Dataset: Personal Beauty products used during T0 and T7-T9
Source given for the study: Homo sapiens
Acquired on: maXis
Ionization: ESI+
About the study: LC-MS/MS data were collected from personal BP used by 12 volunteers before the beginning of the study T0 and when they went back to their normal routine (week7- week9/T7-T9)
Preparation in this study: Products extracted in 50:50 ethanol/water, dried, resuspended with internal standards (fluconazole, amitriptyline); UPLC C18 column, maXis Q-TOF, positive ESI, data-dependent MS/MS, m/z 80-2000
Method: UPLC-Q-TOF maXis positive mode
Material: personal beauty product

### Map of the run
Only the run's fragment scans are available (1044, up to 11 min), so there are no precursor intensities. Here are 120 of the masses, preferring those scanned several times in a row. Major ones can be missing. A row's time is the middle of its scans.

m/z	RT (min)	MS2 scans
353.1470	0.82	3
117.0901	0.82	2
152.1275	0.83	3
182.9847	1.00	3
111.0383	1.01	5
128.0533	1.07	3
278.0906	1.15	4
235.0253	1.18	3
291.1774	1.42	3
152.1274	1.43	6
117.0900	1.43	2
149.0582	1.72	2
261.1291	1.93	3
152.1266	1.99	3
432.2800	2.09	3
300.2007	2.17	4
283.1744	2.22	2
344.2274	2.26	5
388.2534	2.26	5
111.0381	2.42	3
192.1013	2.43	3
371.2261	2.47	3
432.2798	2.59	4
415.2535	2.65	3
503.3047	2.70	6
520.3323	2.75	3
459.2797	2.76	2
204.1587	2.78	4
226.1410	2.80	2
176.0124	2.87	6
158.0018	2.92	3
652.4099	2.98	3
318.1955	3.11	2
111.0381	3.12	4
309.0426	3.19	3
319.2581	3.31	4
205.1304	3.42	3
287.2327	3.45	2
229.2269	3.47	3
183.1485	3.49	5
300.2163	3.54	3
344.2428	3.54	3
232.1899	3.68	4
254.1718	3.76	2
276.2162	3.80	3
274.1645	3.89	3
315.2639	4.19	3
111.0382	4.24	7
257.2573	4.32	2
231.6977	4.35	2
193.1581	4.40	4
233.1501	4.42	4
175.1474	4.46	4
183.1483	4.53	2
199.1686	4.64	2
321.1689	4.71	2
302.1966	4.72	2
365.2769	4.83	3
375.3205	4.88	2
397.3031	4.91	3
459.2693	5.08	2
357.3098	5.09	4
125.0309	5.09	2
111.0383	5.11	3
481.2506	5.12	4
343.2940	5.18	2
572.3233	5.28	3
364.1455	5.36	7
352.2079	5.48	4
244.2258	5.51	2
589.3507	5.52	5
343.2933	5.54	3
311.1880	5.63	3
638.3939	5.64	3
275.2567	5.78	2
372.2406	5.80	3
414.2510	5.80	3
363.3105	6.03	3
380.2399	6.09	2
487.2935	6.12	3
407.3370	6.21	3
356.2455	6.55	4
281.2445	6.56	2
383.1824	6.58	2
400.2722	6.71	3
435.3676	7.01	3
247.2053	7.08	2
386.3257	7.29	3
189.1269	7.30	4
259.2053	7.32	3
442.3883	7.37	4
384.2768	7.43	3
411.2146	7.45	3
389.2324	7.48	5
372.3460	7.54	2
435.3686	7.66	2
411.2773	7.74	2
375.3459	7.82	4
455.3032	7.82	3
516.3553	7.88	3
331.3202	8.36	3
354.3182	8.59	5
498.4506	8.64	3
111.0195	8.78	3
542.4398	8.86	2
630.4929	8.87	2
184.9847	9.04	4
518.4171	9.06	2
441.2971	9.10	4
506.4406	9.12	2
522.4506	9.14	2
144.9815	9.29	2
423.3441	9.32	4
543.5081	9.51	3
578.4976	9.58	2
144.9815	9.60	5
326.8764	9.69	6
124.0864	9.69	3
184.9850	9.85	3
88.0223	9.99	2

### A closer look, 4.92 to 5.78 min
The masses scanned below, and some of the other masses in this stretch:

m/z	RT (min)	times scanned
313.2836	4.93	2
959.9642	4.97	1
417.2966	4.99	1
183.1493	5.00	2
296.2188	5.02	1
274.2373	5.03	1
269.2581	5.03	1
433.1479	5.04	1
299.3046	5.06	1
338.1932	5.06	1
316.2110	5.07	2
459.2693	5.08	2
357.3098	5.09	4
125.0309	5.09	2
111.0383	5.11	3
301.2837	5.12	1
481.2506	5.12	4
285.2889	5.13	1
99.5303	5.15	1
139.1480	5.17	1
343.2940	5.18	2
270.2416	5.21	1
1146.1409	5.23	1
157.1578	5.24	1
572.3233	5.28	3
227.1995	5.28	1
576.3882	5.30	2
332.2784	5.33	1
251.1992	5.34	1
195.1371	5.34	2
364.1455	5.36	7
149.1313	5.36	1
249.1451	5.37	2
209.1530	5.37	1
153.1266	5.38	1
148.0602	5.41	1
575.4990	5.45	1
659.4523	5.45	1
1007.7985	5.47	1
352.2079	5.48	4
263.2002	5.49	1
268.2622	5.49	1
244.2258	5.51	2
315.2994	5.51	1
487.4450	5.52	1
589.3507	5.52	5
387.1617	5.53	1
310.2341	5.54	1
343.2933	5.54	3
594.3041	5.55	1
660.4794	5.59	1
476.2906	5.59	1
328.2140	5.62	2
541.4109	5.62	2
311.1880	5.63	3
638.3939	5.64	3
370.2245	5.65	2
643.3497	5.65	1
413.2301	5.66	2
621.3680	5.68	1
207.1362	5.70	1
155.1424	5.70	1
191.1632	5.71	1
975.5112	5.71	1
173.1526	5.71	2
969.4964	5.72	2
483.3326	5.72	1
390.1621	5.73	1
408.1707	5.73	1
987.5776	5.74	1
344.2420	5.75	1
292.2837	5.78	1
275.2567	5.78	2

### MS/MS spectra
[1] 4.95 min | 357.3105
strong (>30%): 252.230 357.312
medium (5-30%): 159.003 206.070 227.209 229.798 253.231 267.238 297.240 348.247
Best ion formula, uncertain: C20H41N2O3+. This scan alone may not settle the call.

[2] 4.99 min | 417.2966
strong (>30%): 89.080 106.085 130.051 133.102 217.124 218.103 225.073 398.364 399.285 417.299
Precursor loses H2O to 399.285. By mass alone: 106.085 C4H12NO2+.

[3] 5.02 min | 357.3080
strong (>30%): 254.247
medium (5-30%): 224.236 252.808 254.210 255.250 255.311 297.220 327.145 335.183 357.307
Best ion formula, uncertain: C20H41N2O3+. This scan alone may not settle the call. Confidence 0.75.
Chance of each structure for C20H40N2O3 [M+H]+: carboxymethyl-dimethyl-[3-(tridecanoylamino)propyl]azanium, CCCCCCCCCCCCC(=O)NCCC[N+](C)(C)CC(=O)[O-] 0.32; none of these 0.68
Peak assignments: 224.236 C15H30N+; 254.210 C15H28NO2+; 254.247 C16H32NO+; 357.307 C20H41N2O3+ precursor

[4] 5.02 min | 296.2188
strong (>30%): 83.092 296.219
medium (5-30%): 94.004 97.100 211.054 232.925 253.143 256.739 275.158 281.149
The ion is C15H31NNaO3+. Another ion of the same compound would help confirm this. Some main peaks are unassigned, so the spectrum may be mixed.

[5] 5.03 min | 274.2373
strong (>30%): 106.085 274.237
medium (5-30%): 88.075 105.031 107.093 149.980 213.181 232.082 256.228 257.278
Ion C15H32NO3+, likely [M+H]+ of C15H31NO3; structure open. Confidence 0.94. Class: Fatty Acyls.
Chance of each structure for C15H31NO3 [M+H]+: N,N-bis(2-hydroxyethyl)undecanamide, CCCCCCCCCCC(=O)N(CCO)CCO 0.44; none of these 0.56
Peak assignments: 88.075 C4H10NO+; 106.085 C4H12NO2+; 256.228 C15H30NO2+ loss of H2O; 274.237 C15H32NO3+ precursor

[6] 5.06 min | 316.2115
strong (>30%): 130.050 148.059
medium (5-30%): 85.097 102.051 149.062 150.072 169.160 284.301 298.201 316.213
Best ion formula, uncertain: C16H30NO5+. This scan alone may not settle the call. Some main peaks are unassigned, so the spectrum may be mixed.

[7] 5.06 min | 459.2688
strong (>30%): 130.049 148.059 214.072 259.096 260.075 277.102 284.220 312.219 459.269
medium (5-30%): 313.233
Best ion formula, uncertain: C22H39N2O8+.

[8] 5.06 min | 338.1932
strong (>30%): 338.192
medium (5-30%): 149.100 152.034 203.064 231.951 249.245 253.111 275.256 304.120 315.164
Best ion formula, uncertain: C16H29NNaO5+. Another ion of the same compound would help confirm this.

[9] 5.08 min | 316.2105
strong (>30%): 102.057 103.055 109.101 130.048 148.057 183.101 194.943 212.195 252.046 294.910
Best ion formula, uncertain: C16H30NO5+. Some main peaks are unassigned, so the spectrum may be mixed.

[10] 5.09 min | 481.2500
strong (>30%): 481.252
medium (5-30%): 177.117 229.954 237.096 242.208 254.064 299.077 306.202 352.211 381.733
Best ion formula, uncertain: C22H38N2NaO8+. Another ion of the same compound would help confirm this.

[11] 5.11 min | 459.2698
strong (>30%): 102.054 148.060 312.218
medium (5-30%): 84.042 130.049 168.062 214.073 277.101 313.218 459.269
Ion C22H39N2O8+, likely [M+H]+ of C22H38N2O8; structure open. Confidence 0.84. Class: Carboxylic acids and derivatives.
Chance of each structure for C22H38N2O8 [M+H]+: CCCCCCCCCCCC(=O)NC(CCC(=O)NC(CCC(=O)O)C(=O)O)C(=O)O 0.38; CCCCCCCCCCCC(=O)NC(CCC(=O)O)C(=O)OC(=O)CCC(N)C(=O)O 0.13; CCCCCCCCCCCC(=O)NC(CCC(=O)O)C(=O)OC(=O)C(N)CCC(=O)O 0.07; CCCCCCCCCCCC(=O)NC(CCC(=O)O)C(=O)NC(CCC(=O)O)C(=O)O (in silico) 0.04; none of these 0.38
Peak assignments: 102.054 C4H8NO2+; 130.049 C5H8NO3+; 148.060 C5H10NO4+; 214.073 C9H12NO5+; 277.101 C10H17N2O7+; 312.218 C17H30NO4+; 313.218 C21H29O2+; 459.269 C22H39N2O8+ precursor

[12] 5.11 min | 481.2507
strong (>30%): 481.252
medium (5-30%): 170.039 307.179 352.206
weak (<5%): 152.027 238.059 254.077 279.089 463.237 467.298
Elutes with scan 11, and the two masses fit one molecule, C22H38N2O8, as [M+H]+ there and [M+Na]+ here. So this ion is probably C22H38N2NaO8+.

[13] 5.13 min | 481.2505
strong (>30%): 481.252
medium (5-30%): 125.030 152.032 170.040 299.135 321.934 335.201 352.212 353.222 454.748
Comes out with scan 11, and together they fit one molecule, C22H38N2O8, as [M+H]+ there and [M+Na]+ here. The ion is then C22H38N2NaO8+.

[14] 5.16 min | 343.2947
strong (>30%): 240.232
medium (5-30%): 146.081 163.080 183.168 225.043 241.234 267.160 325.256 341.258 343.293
Best ion formula, uncertain: C19H39N2O3+. Confidence 0.79.
Peak assignments: 146.081 C6H12NO3+; 240.232 C15H30NO+; 343.293 C19H39N2O3+ precursor

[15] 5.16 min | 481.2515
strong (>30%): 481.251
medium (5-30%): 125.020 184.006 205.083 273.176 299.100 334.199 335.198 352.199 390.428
Elutes with scan 11, and together they fit one molecule, C22H38N2O8, as [M+H]+ there and [M+Na]+ here. So this ion is probably C22H38N2NaO8+.
Peak assignments: 273.176 C11H26N2NaO4+; 481.251 C22H38N2NaO8+ precursor

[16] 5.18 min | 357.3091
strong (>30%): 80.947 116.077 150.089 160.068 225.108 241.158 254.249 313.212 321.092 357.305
Best ion formula, uncertain: C20H41N2O3+. This scan alone may not settle the call. Some main peaks are unassigned, so the spectrum may be mixed.

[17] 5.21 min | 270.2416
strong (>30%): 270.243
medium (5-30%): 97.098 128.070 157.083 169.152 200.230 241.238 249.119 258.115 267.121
Not annotated.

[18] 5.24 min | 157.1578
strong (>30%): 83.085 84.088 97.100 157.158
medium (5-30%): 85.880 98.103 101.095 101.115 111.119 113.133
Tentatively Menthol(-), CC1CCC(C(C)C)C(O)C1 or a related isomer (C10H20O, [M+H]+). Confidence 0.52.
Chance of each structure: Menthol(-), CC1CCC(C(C)C)C(O)C1 as [M+H]+ 0.48; 2,7-dimethyloctane-2,7-diol, CC(C)(O)CCCCC(C)(C)O as [M+H-H2O]+ 0.04; Carvomenthol, CC(C)C1CCC(C)C(O)C1 as [M+H]+ 0.03; none of these 0.45
Peak assignments: 83.085 C6H11+ loss of C4H10O; 97.100 C7H13+ loss of C3H8O; 101.095 C6H13O+ loss of C4H8; 113.133 C8H17+ loss of C2H4O; 157.158 C10H21O+ precursor

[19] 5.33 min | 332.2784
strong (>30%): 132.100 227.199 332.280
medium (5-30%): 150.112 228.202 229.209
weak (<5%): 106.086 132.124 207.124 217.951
Best ion formula, uncertain: C18H38NO4+.

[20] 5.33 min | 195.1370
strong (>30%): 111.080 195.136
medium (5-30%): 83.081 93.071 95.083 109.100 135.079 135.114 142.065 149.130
Tentative formulas, best first: C12H19O2+, score 0.37. Precursor loses CH2O2 to 149.130.

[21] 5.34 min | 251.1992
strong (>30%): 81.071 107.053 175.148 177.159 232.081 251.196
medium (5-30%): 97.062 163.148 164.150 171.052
By mass alone: 163.148 C12H19+.

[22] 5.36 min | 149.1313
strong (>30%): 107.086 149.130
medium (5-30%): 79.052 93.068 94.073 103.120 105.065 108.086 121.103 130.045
Precursor loses C4H8 to 93.068. By mass alone: 107.086 C8H11+.

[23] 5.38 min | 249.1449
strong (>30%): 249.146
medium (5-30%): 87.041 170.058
Best ion formula, uncertain: C13H22NaO3+. Another ion of the same compound would help confirm this.

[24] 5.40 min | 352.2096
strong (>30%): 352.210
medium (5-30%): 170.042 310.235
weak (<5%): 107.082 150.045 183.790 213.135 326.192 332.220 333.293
The ion is C17H31NNaO5+. Another ion of the same compound would help confirm this.

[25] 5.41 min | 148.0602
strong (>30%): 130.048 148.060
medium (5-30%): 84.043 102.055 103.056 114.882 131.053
Tentatively glutamic acid, NC(CCC(=O)O)C(=O)O (C5H9NO4, [M+H]+). Confidence 0.65.
Chance of each structure for C5H9NO4 [M+H]+: glutamic acid, NC(CCC(=O)O)C(=O)O 0.65; none of these 0.35
Peak assignments: 84.043 C4H6NO+ loss of CH2O2 + H2O; 102.055 C4H8NO2+ loss of CH2O2; 130.048 C5H8NO3+ loss of H2O; 148.060 C5H10NO4+ precursor

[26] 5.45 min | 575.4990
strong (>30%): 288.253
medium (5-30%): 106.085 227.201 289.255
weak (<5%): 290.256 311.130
The ion is C32H67N2O6+. Confidence 0.99.
Peak assignments: 106.085 C4H12NO2+; 227.201 C14H27O2+; 288.253 C16H34NO3+

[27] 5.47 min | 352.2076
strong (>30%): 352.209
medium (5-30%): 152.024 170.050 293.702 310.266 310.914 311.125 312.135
Best ion formula, uncertain: C17H31NNaO5+. Another ion of the same compound would help confirm this.

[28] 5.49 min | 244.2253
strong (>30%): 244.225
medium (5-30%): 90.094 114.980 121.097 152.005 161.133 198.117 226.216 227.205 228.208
Best ion formula, uncertain: C14H30NO2+. This scan alone may not settle the call.

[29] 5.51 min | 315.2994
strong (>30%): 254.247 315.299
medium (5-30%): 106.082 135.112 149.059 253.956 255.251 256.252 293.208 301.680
Best ion formula, uncertain: C18H39N2O2+. Confidence 0.63.
Chance of each structure for C18H38N2O2 [M+H]+: N-[2-(2-hydroxyethylamino)ethyl]tetradecanamide, CCCCCCCCCCCCCC(=O)NCCNCCO 0.14; N,N-dimethyl-2-(tetradecanoylamino)ethanamine oxide, CCCCCCCCCCCCCC(=O)NCC[N+](C)(C)[O-] 0.08; N-[2-(2-aminoethoxy)ethyl]tetradecanamide, CCCCCCCCCCCCCC(=O)NCCOCCN 0.05; N,N-dimethyl-3-(tridecanoylamino)propan-1-amine oxide, CCCCCCCCCCCCC(=O)NCCC[N+](C)(C)[O-] 0.04; none of these 0.69
Peak assignments: 135.112 C5H15N2O2+; 254.247 C16H32NO+ loss of C2H7NO; 315.299 C18H39N2O2+ precursor

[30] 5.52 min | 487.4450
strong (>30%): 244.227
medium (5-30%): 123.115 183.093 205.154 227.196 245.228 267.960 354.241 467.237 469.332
The ion is C28H59N2O4+. Confidence 0.93.
Peak assignments: 123.115 C9H15+; 205.154 C9H21N2O3+; 244.227 C14H30NO2+

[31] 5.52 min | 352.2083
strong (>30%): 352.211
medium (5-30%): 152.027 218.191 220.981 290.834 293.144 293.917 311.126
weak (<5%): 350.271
Best ion formula, uncertain: C17H31NNaO5+. Another ion of the same compound would help confirm this.

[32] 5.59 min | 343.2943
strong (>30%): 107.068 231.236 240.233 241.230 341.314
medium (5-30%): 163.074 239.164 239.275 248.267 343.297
Best ion formula, uncertain: C19H39N2O3+. Some main peaks are unassigned, so the spectrum may be mixed.

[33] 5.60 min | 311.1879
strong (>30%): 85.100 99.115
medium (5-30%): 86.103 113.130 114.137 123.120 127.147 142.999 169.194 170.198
Tentatively C12-ae1s (tentative), CCCCCCCCCCCCOCCOS(=O)(=O)O or a related isomer (C14H30O5S, [M+H]+). Another ion of the same compound would help confirm this. Confidence 0.57.
Peak assignments: 85.100 C6H13+; 127.147 C9H19+; 169.194 C12H25+

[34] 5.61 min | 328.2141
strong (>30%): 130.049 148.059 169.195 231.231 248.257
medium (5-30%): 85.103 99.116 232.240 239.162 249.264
Elutes with scan 33, and together they fit one molecule, C14H30O5S, as [M+H]+ there and [M+NH4]+ here. Going by this scan only: Precursor loses SO3 to 248.257. By mass alone: 169.195 C12H25+, 99.116 C7H15+.

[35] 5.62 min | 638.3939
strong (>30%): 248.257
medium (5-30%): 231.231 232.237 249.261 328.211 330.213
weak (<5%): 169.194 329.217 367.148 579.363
Appears at about the same time as scan 33, and together they fit one molecule, C14H30O5S, as [M+H]+ there and [2M+NH4]+ here. That would make the ion C28H64NO10S2+.

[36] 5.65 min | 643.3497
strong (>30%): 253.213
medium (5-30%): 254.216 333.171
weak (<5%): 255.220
The ion is C28H60NaO10S2+. Confidence 0.96. Class: Organic sulfuric acids and derivatives.
Peak assignments: 253.213 C14H30NaO2+

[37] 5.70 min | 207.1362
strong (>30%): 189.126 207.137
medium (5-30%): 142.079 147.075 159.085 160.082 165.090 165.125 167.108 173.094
Tentatively the lipid FA 11:1 (C11H20O2, [M+Na]+). Confidence 0.63.
Peak assignments: 165.090 C8H14NaO2+ loss of C3H6; 165.125 C9H18NaO+ loss of C2H2O; 189.126 C11H18NaO+ loss of H2O; 207.137 C11H20NaO2+ precursor

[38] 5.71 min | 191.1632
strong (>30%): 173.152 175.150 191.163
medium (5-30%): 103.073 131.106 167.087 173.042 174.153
Best ion formula, uncertain: C10H23O3+. Another ion of the same compound would help confirm this.

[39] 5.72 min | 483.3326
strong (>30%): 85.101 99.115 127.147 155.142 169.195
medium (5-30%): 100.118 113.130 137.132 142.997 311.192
By mass alone: 169.195 C12H25+, 142.997 C5H3O5+, 127.147 C9H19+, 85.101 C6H13+.

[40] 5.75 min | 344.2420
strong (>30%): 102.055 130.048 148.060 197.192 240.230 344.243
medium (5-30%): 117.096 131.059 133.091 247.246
Ion C18H34NO5+, likely [M+H]+ of C18H33NO5; structure open. Confidence 0.94.
Peak assignments: 102.055 C4H8NO2+; 130.048 C5H8NO3+; 148.060 C5H10NO4+; 344.243 C18H34NO5+ precursor

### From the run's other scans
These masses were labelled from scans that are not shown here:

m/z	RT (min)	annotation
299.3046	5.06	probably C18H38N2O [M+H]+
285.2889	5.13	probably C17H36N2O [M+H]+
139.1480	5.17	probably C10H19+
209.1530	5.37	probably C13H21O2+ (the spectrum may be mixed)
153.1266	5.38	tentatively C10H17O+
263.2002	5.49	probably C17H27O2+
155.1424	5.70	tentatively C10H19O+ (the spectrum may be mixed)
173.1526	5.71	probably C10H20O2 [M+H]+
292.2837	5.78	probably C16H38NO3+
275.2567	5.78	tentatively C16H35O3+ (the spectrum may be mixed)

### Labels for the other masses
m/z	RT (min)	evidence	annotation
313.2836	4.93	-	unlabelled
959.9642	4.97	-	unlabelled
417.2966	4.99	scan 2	unlabelled
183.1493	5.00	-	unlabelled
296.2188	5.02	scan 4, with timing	probably [M+Na]+ of the molecule that gives 274.2373 (C15H31NO3)
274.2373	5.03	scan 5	probably C15H31NO3 [M+H]+
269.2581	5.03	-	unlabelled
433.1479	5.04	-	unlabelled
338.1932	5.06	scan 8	tentatively C16H29NNaO5+
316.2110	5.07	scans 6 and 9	tentatively C16H30NO5+ (the spectrum may be mixed)
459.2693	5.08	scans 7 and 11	probably C22H38N2O8 [M+H]+
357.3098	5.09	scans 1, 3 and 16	tentatively C20H41N2O3+
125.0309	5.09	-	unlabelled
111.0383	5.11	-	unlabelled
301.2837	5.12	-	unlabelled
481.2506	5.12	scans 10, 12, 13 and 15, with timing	probably [M+Na]+ of the molecule that gives 459.2693 (C22H38N2O8)
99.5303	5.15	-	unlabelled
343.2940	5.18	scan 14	tentatively C19H39N2O3+
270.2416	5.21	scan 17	unlabelled
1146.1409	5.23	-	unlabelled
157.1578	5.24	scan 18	tentatively Menthol(-) or an isomer, C10H20O [M+H]+
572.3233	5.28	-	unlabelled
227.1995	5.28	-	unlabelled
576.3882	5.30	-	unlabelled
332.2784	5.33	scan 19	tentatively C18H38NO4+
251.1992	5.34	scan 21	unlabelled
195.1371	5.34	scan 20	unlabelled
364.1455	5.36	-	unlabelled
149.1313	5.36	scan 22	unlabelled
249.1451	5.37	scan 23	tentatively C13H22NaO3+
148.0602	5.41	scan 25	tentatively glutamic acid, C5H9NO4 [M+H]+
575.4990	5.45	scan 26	C32H67N2O6+
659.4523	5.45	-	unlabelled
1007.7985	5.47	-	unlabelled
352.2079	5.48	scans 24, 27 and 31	probably C17H31NNaO5+
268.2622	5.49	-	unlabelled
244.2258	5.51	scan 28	tentatively C14H30NO2+
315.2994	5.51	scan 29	tentatively C18H39N2O2+
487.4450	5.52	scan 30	C28H59N2O4+
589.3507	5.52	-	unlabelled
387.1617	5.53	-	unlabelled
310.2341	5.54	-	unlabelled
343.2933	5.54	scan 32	tentatively C19H39N2O3+ (the spectrum may be mixed)
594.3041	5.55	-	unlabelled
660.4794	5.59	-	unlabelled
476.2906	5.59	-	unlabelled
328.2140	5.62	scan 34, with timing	probably [M+NH4]+ of the molecule that gives 311.1880 (tentatively C12-ae1s (tentative) or an isomer), usually a lab contaminant
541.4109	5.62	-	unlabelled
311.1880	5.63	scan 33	tentatively C12-ae1s (tentative) or an isomer, C14H30O5S [M+H]+, usually a lab contaminant
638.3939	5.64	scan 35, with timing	probably [2M+NH4]+ of the molecule that gives 311.1880 (tentatively C12-ae1s (tentative) or an isomer), usually a lab contaminant
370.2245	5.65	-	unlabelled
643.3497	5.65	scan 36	C28H60NaO10S2+
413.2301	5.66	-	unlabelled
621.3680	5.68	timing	probably [2M+H]+ of the molecule that gives 311.1880 (tentatively C12-ae1s (tentative) or an isomer), usually a lab contaminant
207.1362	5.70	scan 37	tentatively FA 11:1, C11H20O2 [M+Na]+
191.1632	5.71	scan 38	tentatively C10H23O3+
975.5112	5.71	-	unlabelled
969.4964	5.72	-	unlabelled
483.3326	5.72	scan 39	unlabelled
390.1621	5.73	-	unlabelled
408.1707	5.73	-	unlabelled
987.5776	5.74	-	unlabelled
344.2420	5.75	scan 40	probably C18H33NO5 [M+H]+

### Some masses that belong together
- At 5.03 min, 2 masses probably come from one molecule, C15H31NO3: 274.2373 [M+H]+ and 296.2188 [M+Na]+.
- At 5.08 min, 2 masses probably come from one molecule, C22H38N2O8: 459.2693 [M+H]+ and 481.2506 [M+Na]+.
- At 5.63 min, 4 masses probably come from one molecule, tentatively C12-ae1s (tentative) or an isomer (C14H30O5S), usually a lab contaminant: 311.1880 [M+H]+, 328.2140 [M+NH4]+, 621.3680 [2M+H]+ and 638.3939 [2M+NH4]+.